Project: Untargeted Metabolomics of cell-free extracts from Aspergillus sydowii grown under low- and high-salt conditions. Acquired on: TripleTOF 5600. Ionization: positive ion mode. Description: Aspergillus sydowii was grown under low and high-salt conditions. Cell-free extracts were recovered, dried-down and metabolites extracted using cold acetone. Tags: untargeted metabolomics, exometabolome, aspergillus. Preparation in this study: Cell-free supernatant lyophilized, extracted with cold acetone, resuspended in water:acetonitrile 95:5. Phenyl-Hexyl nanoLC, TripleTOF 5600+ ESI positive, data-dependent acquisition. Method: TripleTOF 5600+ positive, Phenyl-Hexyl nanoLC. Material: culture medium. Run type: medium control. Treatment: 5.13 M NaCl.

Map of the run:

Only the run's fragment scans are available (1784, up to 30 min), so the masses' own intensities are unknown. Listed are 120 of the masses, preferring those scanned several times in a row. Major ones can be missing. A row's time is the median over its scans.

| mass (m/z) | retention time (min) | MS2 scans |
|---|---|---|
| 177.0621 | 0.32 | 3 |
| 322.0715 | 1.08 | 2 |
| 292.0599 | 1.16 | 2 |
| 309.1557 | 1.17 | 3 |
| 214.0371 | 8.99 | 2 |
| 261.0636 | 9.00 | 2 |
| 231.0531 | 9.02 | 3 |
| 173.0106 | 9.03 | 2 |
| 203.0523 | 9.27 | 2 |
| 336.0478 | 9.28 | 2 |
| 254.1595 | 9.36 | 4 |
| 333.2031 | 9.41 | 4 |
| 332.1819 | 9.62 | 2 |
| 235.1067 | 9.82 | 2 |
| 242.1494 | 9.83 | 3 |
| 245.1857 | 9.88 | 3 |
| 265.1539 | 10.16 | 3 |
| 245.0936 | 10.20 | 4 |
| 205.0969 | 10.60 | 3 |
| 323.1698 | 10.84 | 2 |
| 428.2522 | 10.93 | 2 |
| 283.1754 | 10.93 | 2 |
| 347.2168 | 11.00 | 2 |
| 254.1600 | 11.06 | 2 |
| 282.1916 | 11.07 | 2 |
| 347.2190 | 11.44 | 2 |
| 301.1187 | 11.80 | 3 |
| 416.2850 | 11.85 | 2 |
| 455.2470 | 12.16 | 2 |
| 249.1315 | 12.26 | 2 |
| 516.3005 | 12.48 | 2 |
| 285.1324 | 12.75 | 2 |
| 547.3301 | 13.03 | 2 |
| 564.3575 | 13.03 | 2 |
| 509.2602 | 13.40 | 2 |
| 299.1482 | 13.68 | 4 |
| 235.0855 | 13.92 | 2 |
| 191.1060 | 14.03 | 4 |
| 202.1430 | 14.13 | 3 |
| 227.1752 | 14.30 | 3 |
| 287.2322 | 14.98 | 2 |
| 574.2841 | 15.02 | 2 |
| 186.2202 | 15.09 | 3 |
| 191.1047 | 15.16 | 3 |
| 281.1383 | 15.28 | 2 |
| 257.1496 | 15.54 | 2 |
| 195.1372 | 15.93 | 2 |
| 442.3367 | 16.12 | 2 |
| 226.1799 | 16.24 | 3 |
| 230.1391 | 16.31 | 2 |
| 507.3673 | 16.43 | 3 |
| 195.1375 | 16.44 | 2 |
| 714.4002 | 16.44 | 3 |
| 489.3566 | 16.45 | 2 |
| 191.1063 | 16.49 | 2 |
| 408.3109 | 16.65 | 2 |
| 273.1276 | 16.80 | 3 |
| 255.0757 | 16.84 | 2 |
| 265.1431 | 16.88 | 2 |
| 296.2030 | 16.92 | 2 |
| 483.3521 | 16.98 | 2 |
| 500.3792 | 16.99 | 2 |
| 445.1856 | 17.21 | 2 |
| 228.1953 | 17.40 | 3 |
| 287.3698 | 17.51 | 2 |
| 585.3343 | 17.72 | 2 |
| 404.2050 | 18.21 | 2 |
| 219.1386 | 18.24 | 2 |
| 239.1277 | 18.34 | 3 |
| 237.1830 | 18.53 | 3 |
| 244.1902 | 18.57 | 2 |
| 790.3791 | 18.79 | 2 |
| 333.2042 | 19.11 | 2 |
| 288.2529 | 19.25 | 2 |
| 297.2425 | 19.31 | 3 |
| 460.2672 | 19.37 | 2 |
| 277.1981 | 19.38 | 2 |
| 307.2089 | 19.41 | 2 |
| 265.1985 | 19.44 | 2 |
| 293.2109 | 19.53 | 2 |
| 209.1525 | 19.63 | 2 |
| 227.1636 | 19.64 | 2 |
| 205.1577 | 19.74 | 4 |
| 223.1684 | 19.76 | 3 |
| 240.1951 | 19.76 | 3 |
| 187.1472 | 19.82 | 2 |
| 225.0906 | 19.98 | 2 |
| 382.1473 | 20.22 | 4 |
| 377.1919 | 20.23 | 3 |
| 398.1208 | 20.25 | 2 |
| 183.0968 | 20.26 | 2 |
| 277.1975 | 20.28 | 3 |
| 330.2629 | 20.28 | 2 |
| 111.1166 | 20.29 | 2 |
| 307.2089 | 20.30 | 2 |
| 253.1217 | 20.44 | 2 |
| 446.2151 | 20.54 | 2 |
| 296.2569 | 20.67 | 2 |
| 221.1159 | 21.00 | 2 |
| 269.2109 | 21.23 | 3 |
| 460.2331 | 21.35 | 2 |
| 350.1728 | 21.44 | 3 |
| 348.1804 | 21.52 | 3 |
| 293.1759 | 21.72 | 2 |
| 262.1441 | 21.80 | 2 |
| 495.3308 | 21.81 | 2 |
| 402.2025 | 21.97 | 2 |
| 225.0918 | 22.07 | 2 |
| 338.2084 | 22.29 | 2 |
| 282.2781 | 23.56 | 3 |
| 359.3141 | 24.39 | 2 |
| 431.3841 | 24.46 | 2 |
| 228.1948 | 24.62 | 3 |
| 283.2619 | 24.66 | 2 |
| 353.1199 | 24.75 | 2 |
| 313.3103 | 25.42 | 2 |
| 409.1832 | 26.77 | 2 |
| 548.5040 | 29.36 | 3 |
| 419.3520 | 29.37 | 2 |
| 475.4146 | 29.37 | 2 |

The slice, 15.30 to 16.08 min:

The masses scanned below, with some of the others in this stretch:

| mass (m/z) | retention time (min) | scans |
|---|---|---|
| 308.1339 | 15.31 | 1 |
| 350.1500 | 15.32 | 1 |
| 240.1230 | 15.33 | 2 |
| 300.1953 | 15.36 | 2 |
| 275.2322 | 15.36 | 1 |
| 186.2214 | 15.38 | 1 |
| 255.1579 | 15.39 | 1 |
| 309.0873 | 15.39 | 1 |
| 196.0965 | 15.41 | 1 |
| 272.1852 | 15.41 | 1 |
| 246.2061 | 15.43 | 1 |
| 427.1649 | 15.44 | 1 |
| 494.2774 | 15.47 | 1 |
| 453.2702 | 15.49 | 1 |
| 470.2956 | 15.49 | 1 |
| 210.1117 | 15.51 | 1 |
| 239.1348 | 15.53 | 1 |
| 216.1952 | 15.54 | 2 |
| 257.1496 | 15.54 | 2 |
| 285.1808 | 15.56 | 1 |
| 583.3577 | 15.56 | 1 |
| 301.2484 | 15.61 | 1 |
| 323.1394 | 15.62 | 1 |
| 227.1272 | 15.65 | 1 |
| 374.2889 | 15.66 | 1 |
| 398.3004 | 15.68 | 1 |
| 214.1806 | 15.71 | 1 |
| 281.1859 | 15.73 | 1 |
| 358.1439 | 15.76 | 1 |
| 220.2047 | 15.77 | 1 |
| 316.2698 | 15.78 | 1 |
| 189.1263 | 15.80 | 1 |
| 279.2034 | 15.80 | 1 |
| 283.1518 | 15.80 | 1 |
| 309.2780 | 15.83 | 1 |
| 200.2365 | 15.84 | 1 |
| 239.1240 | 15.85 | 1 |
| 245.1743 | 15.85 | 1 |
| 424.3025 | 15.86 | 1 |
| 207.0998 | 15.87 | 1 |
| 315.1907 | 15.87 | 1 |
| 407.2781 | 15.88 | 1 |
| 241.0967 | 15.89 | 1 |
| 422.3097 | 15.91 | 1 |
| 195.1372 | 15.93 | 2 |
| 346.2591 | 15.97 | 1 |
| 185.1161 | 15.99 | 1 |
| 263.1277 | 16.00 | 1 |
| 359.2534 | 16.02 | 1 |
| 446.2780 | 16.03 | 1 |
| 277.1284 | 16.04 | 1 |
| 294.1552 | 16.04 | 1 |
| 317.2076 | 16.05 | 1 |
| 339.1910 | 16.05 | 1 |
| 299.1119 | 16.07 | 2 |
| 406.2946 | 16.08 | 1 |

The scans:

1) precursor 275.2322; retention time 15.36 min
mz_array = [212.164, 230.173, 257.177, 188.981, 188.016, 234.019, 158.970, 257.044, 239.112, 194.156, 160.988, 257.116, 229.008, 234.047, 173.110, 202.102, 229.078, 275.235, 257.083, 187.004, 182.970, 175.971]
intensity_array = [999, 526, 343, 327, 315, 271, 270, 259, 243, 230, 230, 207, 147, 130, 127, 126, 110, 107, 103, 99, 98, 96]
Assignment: Losses from the precursor: C2H7N to 230.173. Formula: undetermined. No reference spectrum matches.

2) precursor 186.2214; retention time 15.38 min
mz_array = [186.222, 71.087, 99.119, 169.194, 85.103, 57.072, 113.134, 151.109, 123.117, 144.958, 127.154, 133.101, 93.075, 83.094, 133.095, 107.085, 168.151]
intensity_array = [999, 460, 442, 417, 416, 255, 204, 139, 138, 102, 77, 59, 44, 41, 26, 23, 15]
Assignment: Losses from the precursor: NH3 to 169.194. By mass alone: 169.194 C12H25+, 71.087 C5H11+. Formula: undetermined. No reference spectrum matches.

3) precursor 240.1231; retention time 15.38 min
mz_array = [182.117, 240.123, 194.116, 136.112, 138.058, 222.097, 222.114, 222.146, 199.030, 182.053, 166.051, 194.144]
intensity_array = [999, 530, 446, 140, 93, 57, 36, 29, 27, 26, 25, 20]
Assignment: Ion C12H18NO4+, likely [M+H]+ of C12H17NO4; structure open. Confidence 0.90.
Assigned peaks:
- 240.123 C12H18NO4+ precursor
- 194.116 C11H16NO2+ (loss of CH2O2)
- 182.117 C10H16NO2+ (loss of C2H2O2)
- 136.112 C9H14N+ (loss of C3H4O4)

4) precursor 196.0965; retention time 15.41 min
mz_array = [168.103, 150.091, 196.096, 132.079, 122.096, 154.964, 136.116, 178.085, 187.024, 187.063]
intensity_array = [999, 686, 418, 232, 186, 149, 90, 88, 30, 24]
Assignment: Ion C10H14NO3+, likely [M+H]+ of C10H13NO3; structure open. Confidence 0.89.
Assigned peaks:
- 196.096 C10H14NO3+ precursor
- 178.085 C10H12NO2+ (loss of H2O)
- 168.103 C9H14NO2+ (loss of CO)
- 150.091 C9H12NO+ (loss of CH2O2)
- 132.079 C9H10N+ (loss of CH2O2 + H2O)
- 122.096 C8H12N+ (loss of C2H2O3)

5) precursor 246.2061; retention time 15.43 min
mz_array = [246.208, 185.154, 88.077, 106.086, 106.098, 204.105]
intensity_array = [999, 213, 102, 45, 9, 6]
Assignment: Ion C13H28NO3+, likely [M+H]+ of C13H27NO3; structure open. Confidence 0.99. Class: Fatty Acyls.
Chance of each structure for C13H27NO3 [M+H]+:
- 2-(2-hydroxyethylamino)ethyl nonanoate, CCCCCCCCC(=O)OCCNCCO 0.21
- N,N-bis(2-hydroxyethyl)nonanamide, CCCCCCCCC(=O)N(CCO)CCO 0.21
- other 0.58
Assigned peaks:
- 246.208 C13H28NO3+ precursor
- 185.154 C11H21O2+ (loss of C2H7NO)
- 106.086 C4H12NO2+ (loss of C9H16O)
- 88.077 C4H10NO+ (loss of C9H18O2)

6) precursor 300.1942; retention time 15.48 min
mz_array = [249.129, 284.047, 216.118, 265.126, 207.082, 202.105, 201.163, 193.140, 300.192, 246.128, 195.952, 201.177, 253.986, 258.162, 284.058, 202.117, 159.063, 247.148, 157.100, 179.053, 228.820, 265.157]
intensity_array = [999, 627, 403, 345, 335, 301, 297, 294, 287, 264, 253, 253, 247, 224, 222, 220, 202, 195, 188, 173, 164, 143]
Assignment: Losses from the precursor: H2O + NH3 to 265.157. Formula: undetermined. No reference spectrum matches.

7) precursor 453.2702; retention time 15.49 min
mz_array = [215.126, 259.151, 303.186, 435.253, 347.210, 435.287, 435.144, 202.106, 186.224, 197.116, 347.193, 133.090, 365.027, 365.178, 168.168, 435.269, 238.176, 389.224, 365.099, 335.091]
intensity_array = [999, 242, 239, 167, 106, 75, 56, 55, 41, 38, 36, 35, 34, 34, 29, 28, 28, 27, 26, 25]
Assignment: Ion formula C21H41O10+; adduct and structure open. This ion alone may not settle the call. Confidence 0.96.
Assigned peaks:
- 259.151 C13H23O5+ (loss of C8H18O5)
- 215.126 C11H19O4+

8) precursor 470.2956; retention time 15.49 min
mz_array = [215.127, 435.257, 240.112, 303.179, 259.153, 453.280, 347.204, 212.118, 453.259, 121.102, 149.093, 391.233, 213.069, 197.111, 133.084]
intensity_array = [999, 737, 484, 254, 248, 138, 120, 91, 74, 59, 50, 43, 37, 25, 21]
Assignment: Ion C21H44NO10+, likely [M+NH4]+ of C21H40O10; structure open. Confidence 0.91.
Chance of each structure for C21H40O10 [M+NH4]+:
- O=C(O)CCCCCCCC(=O)OCCOCCOCCOCCOCCOCCO (in silico) 0.21
- other 0.79
Assigned peaks:
- 435.257 C21H39O9+ (loss of H2O + NH3)
- 391.233 C19H35O8+
- 215.127 C11H19O4+
- 121.102 C9H13+

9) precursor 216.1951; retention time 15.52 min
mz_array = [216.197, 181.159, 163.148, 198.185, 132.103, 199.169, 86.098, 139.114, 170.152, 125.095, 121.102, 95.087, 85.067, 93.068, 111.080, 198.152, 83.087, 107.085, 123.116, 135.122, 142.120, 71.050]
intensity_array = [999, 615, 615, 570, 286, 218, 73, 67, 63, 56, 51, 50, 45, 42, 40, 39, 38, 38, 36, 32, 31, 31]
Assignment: Ion formula C12H26NO2+; adduct and structure open. Confidence 1.00.
Assigned peaks:
- 216.197 C12H26NO2+ precursor
- 199.169 C12H23O2+ (loss of NH3)
- 198.185 C12H24NO+ (loss of H2O)
- 181.159 C12H21O+ (loss of H2O + NH3)
- 163.148 C12H19+ (loss of 2 H2O + NH3)
- 132.103 C6H14NO2+ (loss of C6H12)
- 123.116 C9H15+
- 121.102 C9H13+
- 111.080 C7H11O+
- 107.085 C8H11+
- 95.087 C7H11+
- 93.068 C7H9+
- 71.050 C4H7O+ (loss of C8H19NO)

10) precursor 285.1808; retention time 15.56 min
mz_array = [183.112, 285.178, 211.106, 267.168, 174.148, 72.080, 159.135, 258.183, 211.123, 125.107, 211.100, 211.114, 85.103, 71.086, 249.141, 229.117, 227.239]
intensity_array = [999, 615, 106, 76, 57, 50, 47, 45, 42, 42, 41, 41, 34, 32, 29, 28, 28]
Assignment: Level 4: C14H24N2O4 | [M+H]+.
Assigned peaks:
- 285.178 C14H25N2O4+ precursor
- 267.168 C14H23N2O3+ (loss of H2O)
- 211.106 C10H15N2O3+ (loss of C4H10O)
- 183.112 C9H15N2O2+ (loss of C5H10O2)
- 174.148 C9H20NO2+ (loss of C5H5NO2)
- 125.107 C7H13N2+ (loss of C7H12O4)
- 72.080 C4H10N+

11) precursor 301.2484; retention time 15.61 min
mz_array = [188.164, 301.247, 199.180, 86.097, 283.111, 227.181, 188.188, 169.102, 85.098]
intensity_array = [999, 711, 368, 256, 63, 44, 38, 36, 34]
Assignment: Ion C16H33N2O3+, likely [M+H]+ of C16H32N2O3; structure open. Confidence 0.93. Class: Carboxylic acids and derivatives.
Chance of each structure for C16H32N2O3 [M+H]+:
- CCCCOC(=O)C(CC(C)C)NC(=O)C(N)CC(C)C (in silico) 0.10
- other 0.90
Assigned peaks:
- 301.247 C16H33N2O3+ precursor
- 199.180 C11H23N2O+ (loss of C5H10O2)
- 188.164 C10H22NO2+ (loss of C6H11NO)
- 86.097 C5H12N+

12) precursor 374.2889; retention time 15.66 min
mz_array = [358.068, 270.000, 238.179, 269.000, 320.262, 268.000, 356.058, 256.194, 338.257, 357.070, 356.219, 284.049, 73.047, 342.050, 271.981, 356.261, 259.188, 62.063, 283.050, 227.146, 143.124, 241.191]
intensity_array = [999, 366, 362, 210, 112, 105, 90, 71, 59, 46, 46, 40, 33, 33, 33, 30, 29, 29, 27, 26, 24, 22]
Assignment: Ion formula probably C20H40NO5+. This ion alone may not settle the call. Some main peaks are unassigned, so the spectrum may be mixed.

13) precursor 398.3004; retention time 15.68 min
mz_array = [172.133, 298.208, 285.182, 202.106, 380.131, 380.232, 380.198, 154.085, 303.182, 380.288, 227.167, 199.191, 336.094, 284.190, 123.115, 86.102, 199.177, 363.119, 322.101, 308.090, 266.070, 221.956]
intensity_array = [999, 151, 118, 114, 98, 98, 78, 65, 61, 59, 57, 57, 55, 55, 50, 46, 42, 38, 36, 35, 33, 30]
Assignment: Formula candidates: C21H40N3O4+ 0.39. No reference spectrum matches.

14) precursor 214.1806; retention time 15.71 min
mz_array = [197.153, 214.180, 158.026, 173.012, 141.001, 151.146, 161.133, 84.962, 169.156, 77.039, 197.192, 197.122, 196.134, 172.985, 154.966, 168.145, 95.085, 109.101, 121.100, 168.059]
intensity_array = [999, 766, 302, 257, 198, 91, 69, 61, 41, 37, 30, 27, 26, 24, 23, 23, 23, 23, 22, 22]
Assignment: Ion formula C12H24NO2+; adduct and structure open. Confidence 0.98.
Assigned peaks:
- 214.180 C12H24NO2+ precursor
- 197.153 C12H21O2+ (loss of NH3)
- 161.133 C12H17+ (loss of 2 H2O + NH3)

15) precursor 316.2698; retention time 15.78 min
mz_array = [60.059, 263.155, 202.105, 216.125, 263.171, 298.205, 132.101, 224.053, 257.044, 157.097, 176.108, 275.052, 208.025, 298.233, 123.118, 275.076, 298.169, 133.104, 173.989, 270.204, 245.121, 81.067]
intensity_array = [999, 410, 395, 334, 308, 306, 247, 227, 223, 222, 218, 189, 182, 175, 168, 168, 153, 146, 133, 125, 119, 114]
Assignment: Formula: undetermined. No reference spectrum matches.

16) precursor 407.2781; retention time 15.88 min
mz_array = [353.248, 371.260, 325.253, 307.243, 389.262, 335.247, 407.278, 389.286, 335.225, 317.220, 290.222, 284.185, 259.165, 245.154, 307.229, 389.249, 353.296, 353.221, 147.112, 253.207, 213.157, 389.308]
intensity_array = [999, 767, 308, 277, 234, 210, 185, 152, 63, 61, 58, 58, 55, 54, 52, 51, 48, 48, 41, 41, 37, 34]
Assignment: Ion C24H39O5+, likely [M+H]+ of C24H38O5; structure open. Confidence 0.90. Class: Steroids and steroid derivatives.
Chance of each structure for C24H38O5 [M+H]+:
- 3-alpha-7-beta-12-keto, CC(CCC(=O)O)C1CCC2C3C(O)CC4CC(O)CCC4(C)C3CC(=O)C12C 0.26
- 7-Ketodeoxycholic acid, CC(CCC(=O)O)C1CCC2C3C(=O)CC4CC(O)CCC4(C)C3CC(O)C12C 0.05
- 3alpha,9alpha-Dihydroxy-11-oxo-5beta-cholan-24-oic Acid, CC(CCC(=O)O)C1CCC2C3CCC4CC(O)CCC4(C)C3(O)C(=O)CC12C 0.05
- other 0.64
Assigned peaks:
- 407.278 C24H39O5+ precursor
- 371.260 C24H35O3+ (loss of 2 H2O)
- 353.248 C24H33O2+ (loss of 3 H2O)
- 335.225 C20H31O4+ (loss of C4H8O)
- 325.253 C23H33O+
- 307.243 C23H31+
- 307.229 C19H31O3+ (loss of C5H8O2)
- 245.154 C16H21O2+ (loss of C8H18O3)

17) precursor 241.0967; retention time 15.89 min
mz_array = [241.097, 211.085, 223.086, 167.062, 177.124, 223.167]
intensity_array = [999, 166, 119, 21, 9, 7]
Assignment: Ion C14H13N2O2+, likely [M+H]+ of C14H12N2O2; structure open. Confidence 0.98.
Chance of each structure for C14H12N2O2 [M+H]+:
- 3-hydroxy-1-(9H-pyrido[3,4-b]indol-1-yl)propan-1-one, O=C(CCO)c1nccc2c1[nH]c1ccccc12 (in silico) 0.14
- other 0.86
Assigned peaks:
- 241.097 C14H13N2O2+ precursor
- 223.086 C14H11N2O+ (loss of H2O)
- 211.085 C13H11N2O+ (loss of CH2O)
- 167.062 C11H7N2+ (loss of C3H6O2)

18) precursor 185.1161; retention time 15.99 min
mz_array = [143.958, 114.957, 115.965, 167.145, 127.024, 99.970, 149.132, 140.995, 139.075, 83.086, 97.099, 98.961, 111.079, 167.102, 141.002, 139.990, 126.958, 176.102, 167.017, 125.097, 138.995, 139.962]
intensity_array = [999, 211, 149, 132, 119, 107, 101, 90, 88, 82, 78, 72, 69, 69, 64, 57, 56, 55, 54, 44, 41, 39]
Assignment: Ion formula probably C10H17O3+. This ion alone may not settle the call. Some main peaks are unassigned, so the spectrum may be mixed.

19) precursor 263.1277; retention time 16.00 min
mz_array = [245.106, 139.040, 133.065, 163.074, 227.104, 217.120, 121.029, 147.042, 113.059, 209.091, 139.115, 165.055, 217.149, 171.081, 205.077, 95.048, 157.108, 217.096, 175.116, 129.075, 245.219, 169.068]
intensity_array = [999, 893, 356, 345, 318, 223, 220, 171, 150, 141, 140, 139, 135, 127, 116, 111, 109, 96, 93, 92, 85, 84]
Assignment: Ion formula C15H19O4+; adduct and structure open.

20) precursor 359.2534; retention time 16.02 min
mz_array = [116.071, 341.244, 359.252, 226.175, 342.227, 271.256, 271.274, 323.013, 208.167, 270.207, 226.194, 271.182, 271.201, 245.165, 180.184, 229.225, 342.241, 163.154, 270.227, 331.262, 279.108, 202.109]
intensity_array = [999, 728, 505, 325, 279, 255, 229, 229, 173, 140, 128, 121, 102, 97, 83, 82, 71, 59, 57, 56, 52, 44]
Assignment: Ion formula probably C18H35N2O5+. Confidence 0.70.
Assigned peaks:
- 359.252 C18H35N2O5+ precursor
- 342.227 C18H32NO5+ (loss of NH3)
- 341.244 C18H33N2O4+ (loss of H2O)
- 331.262 C17H35N2O4+ (loss of CO)
- 271.274 C16H35N2O+ (loss of C2O4)
- 271.201 C14H27N2O3+ (loss of C4H8O2)
- 271.182 C17H23N2O+
- 270.207 C15H28NO3+ (loss of C3H7NO2)
- 245.165 C15H21N2O+
- 202.109 C9H16NO4+ (loss of C9H19NO)
- 116.071 C5H10NO2+

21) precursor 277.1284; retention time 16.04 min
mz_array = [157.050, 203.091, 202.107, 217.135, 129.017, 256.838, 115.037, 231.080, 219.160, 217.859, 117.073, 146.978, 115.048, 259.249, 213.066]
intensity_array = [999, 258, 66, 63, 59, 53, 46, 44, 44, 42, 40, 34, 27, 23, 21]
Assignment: Formula candidates: C13H17N4O3+ 0.41. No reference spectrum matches.

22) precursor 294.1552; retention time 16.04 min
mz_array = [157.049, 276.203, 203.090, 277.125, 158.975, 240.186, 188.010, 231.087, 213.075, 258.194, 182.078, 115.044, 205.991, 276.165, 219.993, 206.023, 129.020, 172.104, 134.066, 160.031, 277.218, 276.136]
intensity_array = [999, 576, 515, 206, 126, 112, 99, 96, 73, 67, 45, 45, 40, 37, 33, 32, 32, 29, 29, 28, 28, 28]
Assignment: Tentatively Triethyl citrate, CCOC(=O)CC(O)(CC(=O)OCC)C(=O)OCC (C12H20O7, [M+NH4]+). Confidence 0.66. Class: Carboxylic acids and derivatives.
Chance of each structure for C12H20O7 [M+NH4]+:
- Triethyl citrate, CCOC(=O)CC(O)(CC(=O)OCC)C(=O)OCC 0.66
- 2,5-diethoxy-3-ethoxycarbonyl-5-oxopentanoic acid, CCOC(=O)CC(C(=O)OCC)C(OCC)C(=O)O 0.05
- diethyl 2-(2-ethoxy-2-oxoethoxy)butanedioate, CCOC(=O)COC(CC(=O)OCC)C(=O)OCC 0.03
- diethyl 2-(1-ethoxy-1-oxopropan-2-yl)oxypropanedioate, CCOC(=O)C(C)OC(C(=O)OCC)C(=O)OCC 0.03
- diethyl 3-hydroxy-3-(2-methoxyacetyl)pentanedioate, CCOC(=O)CC(O)(CC(=O)OCC)C(=O)COC 0.03
- other 0.20
Assigned peaks:
- 277.125 C12H21O7+ (loss of NH3)
- 231.087 C10H15O6+
- 213.075 C10H13O5+
- 203.090 C9H15O5+ (loss of C3H9NO2)
- 157.049 C7H9O4+

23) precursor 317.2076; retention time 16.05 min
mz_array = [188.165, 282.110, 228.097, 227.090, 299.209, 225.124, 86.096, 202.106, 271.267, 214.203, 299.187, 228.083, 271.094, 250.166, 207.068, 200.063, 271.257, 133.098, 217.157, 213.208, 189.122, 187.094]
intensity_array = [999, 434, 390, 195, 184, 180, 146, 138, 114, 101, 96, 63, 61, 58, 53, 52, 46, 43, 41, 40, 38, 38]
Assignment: Losses from the precursor: C5H7NO3 to 188.165. By mass alone: 86.096 C5H12N+. Formula: undetermined. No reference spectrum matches.

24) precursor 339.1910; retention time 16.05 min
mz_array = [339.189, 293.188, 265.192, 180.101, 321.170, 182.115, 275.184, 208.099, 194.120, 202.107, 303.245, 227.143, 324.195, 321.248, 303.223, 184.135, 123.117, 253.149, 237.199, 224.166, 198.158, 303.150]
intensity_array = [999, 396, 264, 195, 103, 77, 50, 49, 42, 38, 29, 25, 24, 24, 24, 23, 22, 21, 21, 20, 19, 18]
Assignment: Losses from the precursor: C2H2O3 to 265.192. Formula candidates: C17H27N2O5+ 0.77. Top candidate: [M+H]+ of C17H26N2O5. Assuming C17H27N2O5+: assigned product ions: 293.188 C16H25N2O3+, 265.192 C15H25N2O2+, 227.143 C16H19O+, 224.166 C13H22NO2+, 202.107 C9H16NO4+, 180.101 C10H14NO2+, 123.117 C9H15+. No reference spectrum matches.

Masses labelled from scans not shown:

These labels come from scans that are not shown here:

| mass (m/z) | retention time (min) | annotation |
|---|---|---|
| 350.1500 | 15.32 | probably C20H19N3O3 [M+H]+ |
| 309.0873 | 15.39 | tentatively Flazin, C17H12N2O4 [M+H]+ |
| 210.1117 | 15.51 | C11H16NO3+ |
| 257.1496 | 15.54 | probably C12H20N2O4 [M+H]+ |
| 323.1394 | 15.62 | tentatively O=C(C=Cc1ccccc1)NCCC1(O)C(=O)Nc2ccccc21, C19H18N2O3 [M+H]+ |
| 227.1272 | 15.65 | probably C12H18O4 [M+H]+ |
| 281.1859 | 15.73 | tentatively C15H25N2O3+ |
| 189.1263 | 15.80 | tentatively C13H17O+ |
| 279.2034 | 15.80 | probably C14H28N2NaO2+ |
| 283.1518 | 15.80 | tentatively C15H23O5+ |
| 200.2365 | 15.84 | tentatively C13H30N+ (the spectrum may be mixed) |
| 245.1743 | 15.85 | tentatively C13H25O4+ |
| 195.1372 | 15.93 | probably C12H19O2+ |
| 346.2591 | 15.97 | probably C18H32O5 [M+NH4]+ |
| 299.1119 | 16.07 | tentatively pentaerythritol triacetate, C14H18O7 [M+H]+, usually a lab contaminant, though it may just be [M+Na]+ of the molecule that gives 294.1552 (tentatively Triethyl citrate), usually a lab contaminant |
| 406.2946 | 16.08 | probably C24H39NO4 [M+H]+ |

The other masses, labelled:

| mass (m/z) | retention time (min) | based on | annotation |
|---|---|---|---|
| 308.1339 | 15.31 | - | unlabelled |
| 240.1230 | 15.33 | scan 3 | probably C12H17NO4 [M+H]+ |
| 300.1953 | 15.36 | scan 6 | unlabelled |
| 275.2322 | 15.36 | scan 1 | unlabelled |
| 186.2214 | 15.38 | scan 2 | unlabelled |
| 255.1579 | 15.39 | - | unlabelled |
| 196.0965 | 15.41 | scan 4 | probably C10H13NO3 [M+H]+ |
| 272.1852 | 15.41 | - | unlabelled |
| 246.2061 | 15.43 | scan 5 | probably C13H27NO3 [M+H]+ |
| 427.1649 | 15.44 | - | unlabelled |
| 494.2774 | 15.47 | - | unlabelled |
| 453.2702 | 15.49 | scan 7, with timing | probably [M+H]+ of the molecule that gives 470.2956 (C21H40O10) |
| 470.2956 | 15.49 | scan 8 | probably C21H40O10 [M+NH4]+ |
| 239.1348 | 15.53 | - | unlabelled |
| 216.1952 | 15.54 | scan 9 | C12H26NO2+ |
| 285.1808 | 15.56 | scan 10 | probably C14H24N2O4 [M+H]+ |
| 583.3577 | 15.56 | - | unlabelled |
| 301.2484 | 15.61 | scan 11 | probably C16H32N2O3 [M+H]+ |
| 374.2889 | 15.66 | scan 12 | tentatively C20H40NO5+ (the spectrum may be mixed) |
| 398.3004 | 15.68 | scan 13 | unlabelled |
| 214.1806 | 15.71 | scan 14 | C12H24NO2+ |
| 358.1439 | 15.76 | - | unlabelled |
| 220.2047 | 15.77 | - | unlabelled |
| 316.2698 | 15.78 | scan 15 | unlabelled |
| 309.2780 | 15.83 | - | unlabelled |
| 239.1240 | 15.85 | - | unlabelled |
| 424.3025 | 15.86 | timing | probably [M+NH4]+ of the molecule that gives 407.2781 (C24H38O5) |
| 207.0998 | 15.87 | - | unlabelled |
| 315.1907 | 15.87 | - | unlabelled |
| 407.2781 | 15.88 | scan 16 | probably C24H38O5 [M+H]+ |
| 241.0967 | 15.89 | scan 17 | probably C14H12N2O2 [M+H]+ |
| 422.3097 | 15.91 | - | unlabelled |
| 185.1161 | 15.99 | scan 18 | tentatively C10H17O3+ (the spectrum may be mixed) |
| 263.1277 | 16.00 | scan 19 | probably C15H19O4+ |
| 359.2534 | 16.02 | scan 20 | tentatively C18H35N2O5+ |
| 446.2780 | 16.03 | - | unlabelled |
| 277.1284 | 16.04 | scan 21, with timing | probably [M+H]+ of the molecule that gives 294.1552 (tentatively Triethyl citrate), usually a lab contaminant |
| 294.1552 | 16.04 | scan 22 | tentatively Triethyl citrate, C12H20O7 [M+NH4]+, usually a lab contaminant |
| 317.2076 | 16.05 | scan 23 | unlabelled |
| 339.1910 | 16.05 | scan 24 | unlabelled |

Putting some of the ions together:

- At 15.49 min, 2 masses probably come from one molecule, C21H40O10: 470.2956 [M+NH4]+ and 453.2702 [M+H]+.
- At 15.88 min, 2 masses probably come from one molecule, C24H38O5: 407.2781 [M+H]+ and 424.3025 [M+NH4]+.
- At 16.04 min, 2 masses probably come from one molecule, tentatively Triethyl citrate (C12H20O7), usually a lab contaminant: 294.1552 [M+NH4]+ and 277.1284 [M+H]+.